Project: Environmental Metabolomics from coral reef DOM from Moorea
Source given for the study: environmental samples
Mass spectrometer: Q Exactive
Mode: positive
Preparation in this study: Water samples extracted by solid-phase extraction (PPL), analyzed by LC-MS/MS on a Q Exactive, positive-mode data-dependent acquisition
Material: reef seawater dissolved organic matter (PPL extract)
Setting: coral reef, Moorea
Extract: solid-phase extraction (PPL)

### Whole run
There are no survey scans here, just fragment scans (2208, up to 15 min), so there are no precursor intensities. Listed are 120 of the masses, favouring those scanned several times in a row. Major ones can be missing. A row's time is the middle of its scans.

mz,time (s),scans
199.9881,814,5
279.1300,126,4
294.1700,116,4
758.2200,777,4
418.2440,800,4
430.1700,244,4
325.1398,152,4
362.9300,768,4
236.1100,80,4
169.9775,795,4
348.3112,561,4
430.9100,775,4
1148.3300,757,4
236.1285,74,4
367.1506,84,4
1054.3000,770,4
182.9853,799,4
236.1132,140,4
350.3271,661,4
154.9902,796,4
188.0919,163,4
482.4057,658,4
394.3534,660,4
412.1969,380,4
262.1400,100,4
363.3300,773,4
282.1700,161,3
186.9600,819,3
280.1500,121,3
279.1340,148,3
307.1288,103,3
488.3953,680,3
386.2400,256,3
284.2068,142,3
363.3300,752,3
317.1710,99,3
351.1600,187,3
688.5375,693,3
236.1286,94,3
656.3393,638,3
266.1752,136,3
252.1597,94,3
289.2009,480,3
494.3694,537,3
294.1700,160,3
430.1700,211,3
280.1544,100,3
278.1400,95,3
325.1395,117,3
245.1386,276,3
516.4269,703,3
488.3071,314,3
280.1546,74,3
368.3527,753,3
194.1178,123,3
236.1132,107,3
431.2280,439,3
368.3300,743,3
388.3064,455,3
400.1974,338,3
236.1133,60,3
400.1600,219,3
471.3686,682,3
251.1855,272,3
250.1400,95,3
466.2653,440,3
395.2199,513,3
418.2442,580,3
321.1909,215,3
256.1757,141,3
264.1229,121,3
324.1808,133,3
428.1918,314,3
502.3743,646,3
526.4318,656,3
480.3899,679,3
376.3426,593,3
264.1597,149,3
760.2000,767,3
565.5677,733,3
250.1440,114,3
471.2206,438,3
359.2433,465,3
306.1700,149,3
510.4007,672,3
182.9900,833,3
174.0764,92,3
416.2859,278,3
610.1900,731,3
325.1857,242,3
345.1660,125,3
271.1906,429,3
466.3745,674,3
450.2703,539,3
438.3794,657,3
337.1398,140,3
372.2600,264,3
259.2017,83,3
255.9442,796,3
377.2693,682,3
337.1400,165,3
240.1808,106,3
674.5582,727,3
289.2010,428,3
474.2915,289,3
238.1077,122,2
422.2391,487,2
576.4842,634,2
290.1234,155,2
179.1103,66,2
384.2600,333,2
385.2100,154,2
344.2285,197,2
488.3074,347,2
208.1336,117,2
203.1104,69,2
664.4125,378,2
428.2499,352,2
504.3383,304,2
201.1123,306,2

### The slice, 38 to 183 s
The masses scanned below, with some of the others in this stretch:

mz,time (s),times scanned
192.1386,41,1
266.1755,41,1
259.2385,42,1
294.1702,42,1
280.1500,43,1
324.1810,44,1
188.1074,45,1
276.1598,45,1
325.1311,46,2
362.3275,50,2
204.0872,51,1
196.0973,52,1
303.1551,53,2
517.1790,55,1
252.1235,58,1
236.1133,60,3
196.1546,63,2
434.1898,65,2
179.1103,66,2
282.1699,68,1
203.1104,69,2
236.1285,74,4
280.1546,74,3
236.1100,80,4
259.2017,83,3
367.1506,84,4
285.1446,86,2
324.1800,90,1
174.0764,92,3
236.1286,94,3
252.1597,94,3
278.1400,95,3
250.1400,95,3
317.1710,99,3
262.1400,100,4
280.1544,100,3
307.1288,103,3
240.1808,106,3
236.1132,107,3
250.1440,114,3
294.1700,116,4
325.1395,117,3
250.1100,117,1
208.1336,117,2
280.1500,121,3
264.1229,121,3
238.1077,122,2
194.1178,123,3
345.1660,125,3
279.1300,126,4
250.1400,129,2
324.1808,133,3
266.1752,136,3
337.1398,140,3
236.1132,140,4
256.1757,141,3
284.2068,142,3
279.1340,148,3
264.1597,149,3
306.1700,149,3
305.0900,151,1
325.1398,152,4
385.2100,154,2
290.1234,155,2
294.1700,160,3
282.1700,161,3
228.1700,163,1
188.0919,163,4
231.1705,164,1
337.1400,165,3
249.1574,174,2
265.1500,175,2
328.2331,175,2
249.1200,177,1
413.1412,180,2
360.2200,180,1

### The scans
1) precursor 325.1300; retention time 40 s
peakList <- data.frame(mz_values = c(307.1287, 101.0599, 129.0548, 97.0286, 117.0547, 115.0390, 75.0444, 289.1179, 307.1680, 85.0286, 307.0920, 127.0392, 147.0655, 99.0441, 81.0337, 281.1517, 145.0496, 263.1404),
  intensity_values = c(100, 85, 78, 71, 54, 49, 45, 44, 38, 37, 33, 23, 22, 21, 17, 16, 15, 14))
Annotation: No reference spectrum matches. No confident formula. Small ions: 147.0655 C6H11O4+, 145.0496 C6H9O4+, 129.0548 C6H9O3+, 127.0392 C6H7O3+, 117.0547 C5H9O3+, 115.0390 C5H7O3+, 101.0599 C5H9O2+, 99.0441 C5H7O2+, 97.0286 C5H5O2+, 85.0286 C4H5O2+, 81.0337 C5H5O+, 75.0444 C3H7O2+.

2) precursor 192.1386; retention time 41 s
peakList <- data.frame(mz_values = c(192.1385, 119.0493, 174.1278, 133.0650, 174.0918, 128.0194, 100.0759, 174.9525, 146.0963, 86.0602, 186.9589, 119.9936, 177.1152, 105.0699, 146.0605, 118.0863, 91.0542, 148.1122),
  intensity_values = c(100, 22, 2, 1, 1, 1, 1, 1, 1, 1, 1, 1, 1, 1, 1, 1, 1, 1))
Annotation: Composition C12H18NO+; not identified further. (p = 1.00). Class: Benzene and substituted derivatives.
Peak assignments:
192.1385 C12H18NO+ (precursor)
174.1278 C12H16N+ loss of H2O
146.0963 C10H12N+ loss of C2H6O
133.0650 C9H9O+ loss of C3H9N
119.0493 C8H7O+ loss of C4H11N
100.0759 C5H10NO+ loss of C7H8

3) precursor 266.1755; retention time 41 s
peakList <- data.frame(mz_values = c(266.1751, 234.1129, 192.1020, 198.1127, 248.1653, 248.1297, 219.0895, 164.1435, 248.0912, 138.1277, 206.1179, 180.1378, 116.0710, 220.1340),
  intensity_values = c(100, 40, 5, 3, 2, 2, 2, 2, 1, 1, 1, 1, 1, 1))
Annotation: Ion formula probably C15H24NO3+. A better scan would help confirm this.

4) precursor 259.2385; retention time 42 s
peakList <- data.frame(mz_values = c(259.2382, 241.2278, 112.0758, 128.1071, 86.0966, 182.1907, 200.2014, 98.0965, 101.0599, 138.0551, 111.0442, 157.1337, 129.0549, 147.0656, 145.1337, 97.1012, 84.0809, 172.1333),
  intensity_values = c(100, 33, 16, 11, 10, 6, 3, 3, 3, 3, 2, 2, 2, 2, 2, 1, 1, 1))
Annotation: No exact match. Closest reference: a known compound, CC(=O)NCCCCCNC(C)CO ([M+H]+ 203.1754), shifted by +56.0626 (+C4H8). (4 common, 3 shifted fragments) That gives C14H30N2O2 ([M+H]+). The formula is firmer than the structure.
Peak assignments:
259.2382 C14H31N2O2+ (precursor)
241.2278 C14H29N2O+ loss of H2O
200.2014 C12H26NO+ loss of C2H5NO
182.1907 C12H24N+ loss of C2H7NO2
145.1337 C7H17N2O+ loss of C7H14O
128.1071 C7H14NO+ loss of C7H17NO
86.0966 C5H12N+ loss of C9H19NO2
84.0809 C5H10N+ loss of C9H21NO2

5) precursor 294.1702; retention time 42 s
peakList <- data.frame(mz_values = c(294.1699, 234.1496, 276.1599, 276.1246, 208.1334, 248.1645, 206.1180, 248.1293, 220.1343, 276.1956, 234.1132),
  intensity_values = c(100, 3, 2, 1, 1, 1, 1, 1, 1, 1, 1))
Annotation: Composition C16H24NO4+; not identified further. (p = 0.96).
Peak assignments:
294.1699 C16H24NO4+ (precursor)
276.1599 C16H22NO3+ loss of H2O
248.1645 C15H22NO2+ loss of CH2O2
248.1293 C14H18NO3+ loss of C2H6O
234.1496 C14H20NO2+ loss of C2H4O2
234.1132 C13H16NO3+ loss of C3H8O
220.1343 C13H18NO2+ loss of C3H6O2
208.1334 C12H18NO2+ loss of C4H6O2
206.1180 C12H16NO2+ loss of C4H8O2

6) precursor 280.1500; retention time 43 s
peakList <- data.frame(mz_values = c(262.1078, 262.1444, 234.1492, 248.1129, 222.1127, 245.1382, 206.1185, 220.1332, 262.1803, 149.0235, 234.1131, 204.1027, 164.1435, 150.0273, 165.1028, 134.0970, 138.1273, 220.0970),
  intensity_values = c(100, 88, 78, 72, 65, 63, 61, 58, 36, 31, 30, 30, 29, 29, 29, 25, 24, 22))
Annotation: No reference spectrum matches. No confident formula. Small ions: 165.1028 C9H13N2O+, 134.0970 C9H12N+.

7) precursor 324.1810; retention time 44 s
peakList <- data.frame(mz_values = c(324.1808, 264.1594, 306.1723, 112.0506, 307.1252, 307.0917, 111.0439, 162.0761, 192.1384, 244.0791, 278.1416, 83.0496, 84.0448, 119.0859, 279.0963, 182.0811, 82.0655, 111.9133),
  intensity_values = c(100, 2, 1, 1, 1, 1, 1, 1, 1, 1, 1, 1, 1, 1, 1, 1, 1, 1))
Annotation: Ion formula probably C17H26NO5+. (p = 0.55).
Peak assignments:
324.1808 C17H26NO5+ (precursor)
264.1594 C15H22NO3+ loss of C2H4O2
192.1384 C12H18NO+ loss of C5H8O4
182.0811 C9H12NO3+ loss of C8H14O2
162.0761 C6H12NO4+ loss of C11H14O
119.0859 C9H11+
111.0439 C6H7O2+
84.0448 C4H6NO+
83.0496 C5H7O+
82.0655 C5H8N+
Possible structures for C17H25NO5 [M+H]+ (probability):
CC(=O)OC(CC1CC(=O)NC(=O)C1)C1CC(C)CC(C)C1=O, p=0.14
something else, p=0.86

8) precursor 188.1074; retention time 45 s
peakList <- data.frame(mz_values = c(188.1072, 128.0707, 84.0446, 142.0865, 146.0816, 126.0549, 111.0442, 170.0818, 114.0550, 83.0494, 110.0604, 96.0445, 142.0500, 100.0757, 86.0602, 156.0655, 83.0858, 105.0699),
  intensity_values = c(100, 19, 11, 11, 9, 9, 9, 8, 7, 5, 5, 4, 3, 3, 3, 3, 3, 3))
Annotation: Ion formula probably C12H14NO+. Another ion of the same compound would help confirm this.

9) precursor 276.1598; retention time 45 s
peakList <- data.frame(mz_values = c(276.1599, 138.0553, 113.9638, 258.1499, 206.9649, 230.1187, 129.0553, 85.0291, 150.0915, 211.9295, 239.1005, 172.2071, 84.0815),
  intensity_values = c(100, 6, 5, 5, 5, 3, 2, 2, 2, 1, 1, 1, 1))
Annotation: Composition C16H22NO3+; not identified further. (p = 0.92).
Peak assignments:
276.1599 C16H22NO3+ (precursor)
258.1499 C16H20NO2+ loss of H2O
230.1187 C14H16NO2+ loss of C2H6O
150.0915 C9H12NO+ loss of C7H10O2
138.0553 C7H8NO2+ loss of C9H14O
129.0553 C6H9O3+ loss of C10H13N
85.0291 C4H5O2+ loss of C12H17NO
84.0815 C5H10N+ loss of C11H12O3

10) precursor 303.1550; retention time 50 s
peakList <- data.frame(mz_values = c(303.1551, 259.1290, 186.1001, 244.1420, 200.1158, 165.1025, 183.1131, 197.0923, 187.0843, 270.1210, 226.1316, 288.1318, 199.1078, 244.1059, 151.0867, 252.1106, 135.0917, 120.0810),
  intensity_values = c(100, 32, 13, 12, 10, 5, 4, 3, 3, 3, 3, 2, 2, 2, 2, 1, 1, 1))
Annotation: C13H23N2O6+; most likely C13H22N2O6 as [M+H]+. No structure assigned. (p = 1.00).
Peak assignments:
303.1551 C13H23N2O6+ (precursor)
259.1290 C11H19N2O5+ loss of C2H4O
199.1078 C9H15N2O3+ loss of C4H8O3
197.0923 C9H13N2O3+ loss of C4H10O3
183.1131 C9H15N2O2+ loss of C4H8O4
165.1025 C9H13N2O+ loss of C4H10O5
151.0867 C8H11N2O+ loss of C5H12O5
Possible structures for C13H22N2O6 [M+H]+ (probability):
CN=C1CC(O)(CO)CC(NC(C(=O)O)C(C)O)=C1OC, p=0.39
COC1=C(NCC(C)O)CC(O)(CO)CC1=NCC(=O)O, p=0.14
Palythinol, COC1=C(NC(C)CO)CC(O)(CO)CC1=NCC(=O)O, p=0.10
something else, p=0.37

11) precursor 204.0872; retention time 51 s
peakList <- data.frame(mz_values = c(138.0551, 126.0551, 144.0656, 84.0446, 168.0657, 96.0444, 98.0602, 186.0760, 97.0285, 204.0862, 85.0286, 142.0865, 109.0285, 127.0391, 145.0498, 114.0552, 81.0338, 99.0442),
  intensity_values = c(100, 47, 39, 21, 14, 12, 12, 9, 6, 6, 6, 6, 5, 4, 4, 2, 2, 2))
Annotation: Putatively N-acetylglucosamine (C8H15NO6, [M+H-H2O]+): C1(O)C(O)C(CO)OC(O)C1N=C(C)O Ambiguous: N-Acetyl-D-Mannosamine (CC(=O)NC(C=O)C(O)C(O)C(O)CO) fits too.
Peak assignments:
204.0862 C8H14NO5+ (precursor)
186.0760 C8H12NO4+ loss of H2O
168.0657 C8H10NO3+ loss of 2 H2O
144.0656 C6H10NO3+ loss of C2H4O2
138.0551 C7H8NO2+
127.0391 C6H7O3+ loss of C2H7NO2
126.0551 C6H8NO2+ loss of C2H6O3
114.0552 C5H8NO2+ loss of C3H6O3
109.0285 C6H5O2+
99.0442 C5H7O2+ loss of C3H7NO3
98.0602 C5H8NO+ loss of C3H6O4
97.0285 C5H5O2+ loss of C3H9NO3
96.0444 C5H6NO+ loss of C3H8O4
84.0446 C4H6NO+ loss of C4H8O4
81.0338 C5H5O+ loss of C3H9NO4

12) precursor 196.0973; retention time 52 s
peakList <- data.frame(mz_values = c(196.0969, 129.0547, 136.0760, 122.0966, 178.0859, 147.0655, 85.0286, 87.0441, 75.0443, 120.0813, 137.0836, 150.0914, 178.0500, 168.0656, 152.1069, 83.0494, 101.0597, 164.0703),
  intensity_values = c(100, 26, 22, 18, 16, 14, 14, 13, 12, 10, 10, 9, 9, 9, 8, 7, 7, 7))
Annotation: Composition C10H14NO3+; not identified further. (p = 0.94).
Peak assignments:
196.0969 C10H14NO3+ (precursor)
178.0859 C10H12NO2+ loss of H2O
168.0656 C8H10NO3+ loss of C2H4
164.0703 C9H10NO2+ loss of CH4O
152.1069 C9H14NO+ loss of CO2
150.0914 C9H12NO+ loss of CH2O2
137.0836 C8H11NO+•
136.0760 C8H10NO+ loss of C2H4O2
129.0547 C6H9O3+ loss of C4H5N
122.0966 C8H12N+ loss of C2H2O3
120.0813 C8H10N+ loss of C2H4O3
101.0597 C5H9O2+ loss of C5H5NO
87.0441 C4H7O2+ loss of C6H7NO
85.0286 C4H5O2+ loss of C6H9NO
83.0494 C5H7O+ loss of C5H7NO2
75.0443 C3H7O2+ loss of C7H7NO

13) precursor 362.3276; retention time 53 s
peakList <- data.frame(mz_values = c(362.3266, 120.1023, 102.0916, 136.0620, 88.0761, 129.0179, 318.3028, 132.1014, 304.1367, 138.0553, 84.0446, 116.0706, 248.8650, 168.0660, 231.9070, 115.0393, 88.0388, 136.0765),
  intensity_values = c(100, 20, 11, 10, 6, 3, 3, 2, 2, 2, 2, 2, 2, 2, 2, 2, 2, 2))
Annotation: C20H44NO4+; most likely C20H44NO4 as [M]+. No structure assigned. (p = 0.73).
Peak assignments:
362.3266 C20H44NO4+ (precursor)
132.1014 C6H14NO2+
120.1023 C5H14NO2+
116.0706 C5H10NO2+
115.0393 C5H7O3+
102.0916 C5H12NO+
88.0761 C4H10NO+
88.0388 C3H6NO2+
84.0446 C4H6NO+
Possible structures for C20H44NO4 [M]+ (probability):
CCCCCCCCCCCCOCC(O)C[N+](C)(CCO)CCO, p=0.15
something else, p=0.85

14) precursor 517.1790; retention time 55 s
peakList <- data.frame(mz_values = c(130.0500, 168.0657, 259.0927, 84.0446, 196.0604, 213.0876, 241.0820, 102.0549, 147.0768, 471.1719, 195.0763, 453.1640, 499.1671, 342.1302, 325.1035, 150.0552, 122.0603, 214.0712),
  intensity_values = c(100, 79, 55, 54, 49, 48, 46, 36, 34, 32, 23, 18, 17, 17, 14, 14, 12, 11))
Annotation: Ion formula probably C20H29N4O12+. (p = 0.80).
Peak assignments:
499.1671 C20H27N4O11+ loss of H2O
471.1719 C19H27N4O10+ loss of CH2O2
342.1302 C14H20N3O7+ loss of C6H9NO5
325.1035 C14H17N2O7+ loss of C6H12N2O5
259.0927 C10H15N2O6+
241.0820 C10H13N2O5+
214.0712 C9H12NO5+
213.0876 C9H13N2O4+
196.0604 C9H10NO4+
195.0763 C9H11N2O3+
168.0657 C8H10NO3+
150.0552 C8H8NO2+
147.0768 C5H11N2O3+
130.0500 C5H8NO3+
122.0603 C7H8NO+
102.0549 C4H8NO2+
84.0446 C4H6NO+

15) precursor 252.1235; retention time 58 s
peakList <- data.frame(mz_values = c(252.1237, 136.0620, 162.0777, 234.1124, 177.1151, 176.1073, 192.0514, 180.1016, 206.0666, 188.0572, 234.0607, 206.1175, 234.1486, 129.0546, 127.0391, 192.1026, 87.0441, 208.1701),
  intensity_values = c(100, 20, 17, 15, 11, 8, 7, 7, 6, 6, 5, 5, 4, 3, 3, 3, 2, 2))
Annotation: Ion formula probably C13H18NO4+. A better scan would help confirm this.

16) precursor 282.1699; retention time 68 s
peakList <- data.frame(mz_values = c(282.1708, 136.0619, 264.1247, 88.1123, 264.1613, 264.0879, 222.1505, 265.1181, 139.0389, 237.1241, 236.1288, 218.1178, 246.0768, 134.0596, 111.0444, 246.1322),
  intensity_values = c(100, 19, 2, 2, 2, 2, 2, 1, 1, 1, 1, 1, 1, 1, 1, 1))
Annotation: Ion formula probably C15H24NO4+. A better scan would help confirm this.

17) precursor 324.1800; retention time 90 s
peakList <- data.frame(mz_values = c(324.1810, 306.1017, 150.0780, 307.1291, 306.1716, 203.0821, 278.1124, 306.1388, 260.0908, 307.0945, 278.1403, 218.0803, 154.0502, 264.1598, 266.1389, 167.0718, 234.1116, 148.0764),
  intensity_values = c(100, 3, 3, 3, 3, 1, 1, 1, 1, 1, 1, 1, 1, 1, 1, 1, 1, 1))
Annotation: Ion formula probably C17H26NO5+. A better scan would help confirm this.

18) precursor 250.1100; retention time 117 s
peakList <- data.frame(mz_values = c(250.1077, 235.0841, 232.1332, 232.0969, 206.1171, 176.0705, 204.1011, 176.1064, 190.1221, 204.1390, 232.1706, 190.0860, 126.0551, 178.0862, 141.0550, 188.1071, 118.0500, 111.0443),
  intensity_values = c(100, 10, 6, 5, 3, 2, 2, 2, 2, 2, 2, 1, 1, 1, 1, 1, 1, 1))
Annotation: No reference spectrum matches. No confident formula. Small ions: 118.0500 C4H8NO3+.

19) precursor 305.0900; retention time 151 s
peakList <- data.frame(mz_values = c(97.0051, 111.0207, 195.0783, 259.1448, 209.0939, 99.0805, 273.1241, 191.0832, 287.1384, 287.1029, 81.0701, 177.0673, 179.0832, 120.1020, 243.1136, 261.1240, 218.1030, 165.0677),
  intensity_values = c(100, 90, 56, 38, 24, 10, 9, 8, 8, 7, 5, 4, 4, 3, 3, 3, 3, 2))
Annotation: Ion formula probably C13H18KN2O4+. Another ion of the same compound would help confirm this. (p = 0.52).
Peak assignments:
209.0939 C10H18KO2+ loss of C3N2O2
195.0783 C9H16KO2+ loss of C4H2N2O2
191.0832 C10H16KO+ loss of C3H2N2O3
179.0832 C9H16KO+ loss of C4H2N2O3
177.0673 C9H14KO+ loss of C4H4N2O3
111.0207 C4H8KO+ loss of C9H10N2O3
99.0805 C6H11O+
97.0051 C3H6KO+
81.0701 C6H9+

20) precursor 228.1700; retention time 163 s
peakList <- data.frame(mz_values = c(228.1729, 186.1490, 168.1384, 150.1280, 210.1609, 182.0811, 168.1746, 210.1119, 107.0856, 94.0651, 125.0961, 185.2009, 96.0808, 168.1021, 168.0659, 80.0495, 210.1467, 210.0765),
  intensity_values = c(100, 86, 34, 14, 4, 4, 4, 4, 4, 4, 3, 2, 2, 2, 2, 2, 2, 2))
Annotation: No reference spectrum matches. No confident formula. Small ions: 168.1384 C10H18NO+, 150.1280 C10H16N+.

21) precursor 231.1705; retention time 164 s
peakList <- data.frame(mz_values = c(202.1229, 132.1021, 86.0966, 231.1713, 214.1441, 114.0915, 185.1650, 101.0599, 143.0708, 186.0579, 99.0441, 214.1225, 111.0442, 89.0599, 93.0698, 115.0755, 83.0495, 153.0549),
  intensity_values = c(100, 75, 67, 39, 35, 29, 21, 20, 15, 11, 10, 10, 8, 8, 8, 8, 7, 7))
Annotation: C11H23N2O3+; most likely C11H22N2O3 as [M+H]+. No structure assigned. (p = 0.96). Class: Carboxylic acids and derivatives.
Peak assignments:
231.1713 C11H23N2O3+ (precursor)
214.1441 C11H20NO3+ loss of NH3
185.1650 C10H21N2O+ loss of CH2O2
143.0708 C7H11O3+ loss of C4H12N2
132.1021 C6H14NO2+ loss of C5H9NO
115.0755 C6H11O2+ loss of C5H12N2O
114.0915 C6H12NO+ loss of C5H11NO2
111.0442 C6H7O2+
101.0599 C5H9O2+ loss of C6H14N2O
99.0441 C5H7O2+ loss of C6H16N2O
93.0698 C7H9+
86.0966 C5H12N+ loss of C6H11NO3
83.0495 C5H7O+ loss of C6H16N2O2

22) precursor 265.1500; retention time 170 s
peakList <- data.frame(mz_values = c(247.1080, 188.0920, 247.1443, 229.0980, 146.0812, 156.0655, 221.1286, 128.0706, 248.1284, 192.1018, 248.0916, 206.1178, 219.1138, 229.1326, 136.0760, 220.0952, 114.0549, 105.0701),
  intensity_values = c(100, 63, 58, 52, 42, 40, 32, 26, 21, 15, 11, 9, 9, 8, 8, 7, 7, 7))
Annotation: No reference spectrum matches. No confident formula. Small ions: 146.0812 C6H12NO3+, 128.0706 C6H10NO2+, 114.0549 C5H8NO2+.

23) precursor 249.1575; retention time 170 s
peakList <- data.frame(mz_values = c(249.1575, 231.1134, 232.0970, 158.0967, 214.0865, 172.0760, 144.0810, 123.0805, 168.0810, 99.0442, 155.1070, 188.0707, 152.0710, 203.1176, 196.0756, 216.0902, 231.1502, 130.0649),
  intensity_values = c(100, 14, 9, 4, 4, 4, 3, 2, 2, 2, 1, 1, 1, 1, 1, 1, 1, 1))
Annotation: Ion formula probably C12H22N2NaO2+. Another ion of the same compound would help confirm this.

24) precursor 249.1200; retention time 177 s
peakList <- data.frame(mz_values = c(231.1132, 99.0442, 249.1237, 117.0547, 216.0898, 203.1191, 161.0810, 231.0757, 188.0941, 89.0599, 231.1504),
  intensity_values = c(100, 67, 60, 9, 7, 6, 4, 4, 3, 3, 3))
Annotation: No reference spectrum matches. No confident formula. Small ions: 117.0547 C5H9O3+, 99.0442 C5H7O2+.

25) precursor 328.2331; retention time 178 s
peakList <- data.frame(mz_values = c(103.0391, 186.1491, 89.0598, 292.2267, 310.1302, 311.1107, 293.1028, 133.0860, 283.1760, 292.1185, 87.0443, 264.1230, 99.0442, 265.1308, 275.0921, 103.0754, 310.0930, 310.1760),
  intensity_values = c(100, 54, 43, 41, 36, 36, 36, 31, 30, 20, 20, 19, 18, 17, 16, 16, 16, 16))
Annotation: C14H34NO7+; most likely C14H30O7 as [M+NH4]+. No structure assigned.

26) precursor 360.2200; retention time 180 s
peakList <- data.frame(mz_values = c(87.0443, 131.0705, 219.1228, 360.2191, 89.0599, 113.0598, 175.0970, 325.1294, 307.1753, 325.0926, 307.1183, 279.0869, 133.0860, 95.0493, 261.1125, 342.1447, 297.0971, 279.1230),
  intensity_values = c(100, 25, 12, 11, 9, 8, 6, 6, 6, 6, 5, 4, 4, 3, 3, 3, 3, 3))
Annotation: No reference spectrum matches. Candidate ion formulas, none certain: C18H34NO4S+, score 0.10. Small ions: 131.0705 C6H11O3+, 113.0598 C6H9O2+, 89.0599 C4H9O2+, 87.0443 C4H7O2+.

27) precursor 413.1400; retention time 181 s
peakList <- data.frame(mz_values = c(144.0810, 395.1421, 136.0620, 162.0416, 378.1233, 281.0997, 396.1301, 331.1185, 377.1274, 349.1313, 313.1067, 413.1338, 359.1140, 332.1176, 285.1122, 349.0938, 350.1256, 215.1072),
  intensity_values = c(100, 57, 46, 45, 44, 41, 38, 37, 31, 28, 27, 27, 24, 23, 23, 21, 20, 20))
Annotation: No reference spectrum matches. No confident formula. Small ions: 162.0416 C6H4N5O+, 144.0810 C10H10N+, 136.0620 C5H6N5+.

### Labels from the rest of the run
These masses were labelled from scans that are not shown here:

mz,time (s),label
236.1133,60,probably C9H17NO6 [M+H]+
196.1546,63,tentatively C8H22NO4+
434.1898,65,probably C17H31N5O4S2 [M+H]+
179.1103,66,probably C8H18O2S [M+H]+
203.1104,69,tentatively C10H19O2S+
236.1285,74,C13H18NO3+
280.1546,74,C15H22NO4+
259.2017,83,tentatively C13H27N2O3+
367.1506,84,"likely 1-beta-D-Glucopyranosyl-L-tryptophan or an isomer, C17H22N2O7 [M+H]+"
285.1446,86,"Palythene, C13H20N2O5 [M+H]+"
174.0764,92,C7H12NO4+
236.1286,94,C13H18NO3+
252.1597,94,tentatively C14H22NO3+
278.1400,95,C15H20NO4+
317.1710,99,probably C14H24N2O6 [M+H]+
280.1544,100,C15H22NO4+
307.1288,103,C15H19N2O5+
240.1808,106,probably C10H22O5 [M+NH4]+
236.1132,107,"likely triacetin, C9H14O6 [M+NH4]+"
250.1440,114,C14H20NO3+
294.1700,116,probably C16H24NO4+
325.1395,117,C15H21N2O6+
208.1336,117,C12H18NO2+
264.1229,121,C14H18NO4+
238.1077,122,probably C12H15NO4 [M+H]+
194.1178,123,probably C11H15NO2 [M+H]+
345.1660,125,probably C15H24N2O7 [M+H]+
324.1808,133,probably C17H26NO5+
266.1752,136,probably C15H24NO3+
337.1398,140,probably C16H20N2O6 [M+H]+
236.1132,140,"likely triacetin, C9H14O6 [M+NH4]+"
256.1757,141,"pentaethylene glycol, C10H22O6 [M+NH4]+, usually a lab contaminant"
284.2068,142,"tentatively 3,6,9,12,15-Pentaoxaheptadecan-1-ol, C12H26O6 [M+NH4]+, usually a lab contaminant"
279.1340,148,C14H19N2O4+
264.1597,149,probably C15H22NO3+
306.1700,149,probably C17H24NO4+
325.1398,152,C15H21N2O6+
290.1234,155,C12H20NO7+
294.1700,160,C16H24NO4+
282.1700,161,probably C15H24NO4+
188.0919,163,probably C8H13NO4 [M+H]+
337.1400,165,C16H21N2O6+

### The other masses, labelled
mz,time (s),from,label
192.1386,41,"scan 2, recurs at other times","C12H18NO+ (perhaps background, or a peak's tail)"
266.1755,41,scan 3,tentatively C15H24NO3+
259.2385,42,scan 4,probably C14H30N2O2 [M+H]+
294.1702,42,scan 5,C16H24NO4+
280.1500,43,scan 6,not assigned
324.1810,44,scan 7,tentatively C17H26NO5+
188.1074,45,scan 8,tentatively C12H14NO+
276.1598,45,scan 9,C16H22NO3+
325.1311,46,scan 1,not assigned
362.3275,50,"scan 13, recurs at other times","probably C20H44NO4 [M]+ (perhaps background, or a peak's tail)"
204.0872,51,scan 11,"putatively N-acetylglucosamine or an isomer, C8H15NO6 [M+H-H2O]+"
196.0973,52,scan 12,C10H14NO3+
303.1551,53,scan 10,probably C13H22N2O6 [M+H]+
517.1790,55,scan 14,tentatively C20H29N4O12+
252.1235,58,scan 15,tentatively C13H18NO4+
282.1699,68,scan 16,tentatively C15H24NO4+
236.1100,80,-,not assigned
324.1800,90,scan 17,tentatively C17H26NO5+
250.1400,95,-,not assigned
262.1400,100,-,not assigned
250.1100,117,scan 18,not assigned
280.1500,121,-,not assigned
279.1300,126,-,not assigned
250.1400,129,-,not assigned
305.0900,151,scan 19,tentatively C13H18KN2O4+
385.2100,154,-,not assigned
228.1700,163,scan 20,not assigned
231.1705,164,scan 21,probably C11H22N2O3 [M+H]+
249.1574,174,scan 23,tentatively C12H22N2NaO2+
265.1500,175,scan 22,not assigned
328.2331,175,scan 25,"probably C14H30O7 [M+NH4]+, in a PEG-type series, so probably a contaminant"
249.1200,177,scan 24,not assigned
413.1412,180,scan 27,not assigned
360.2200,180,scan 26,not assigned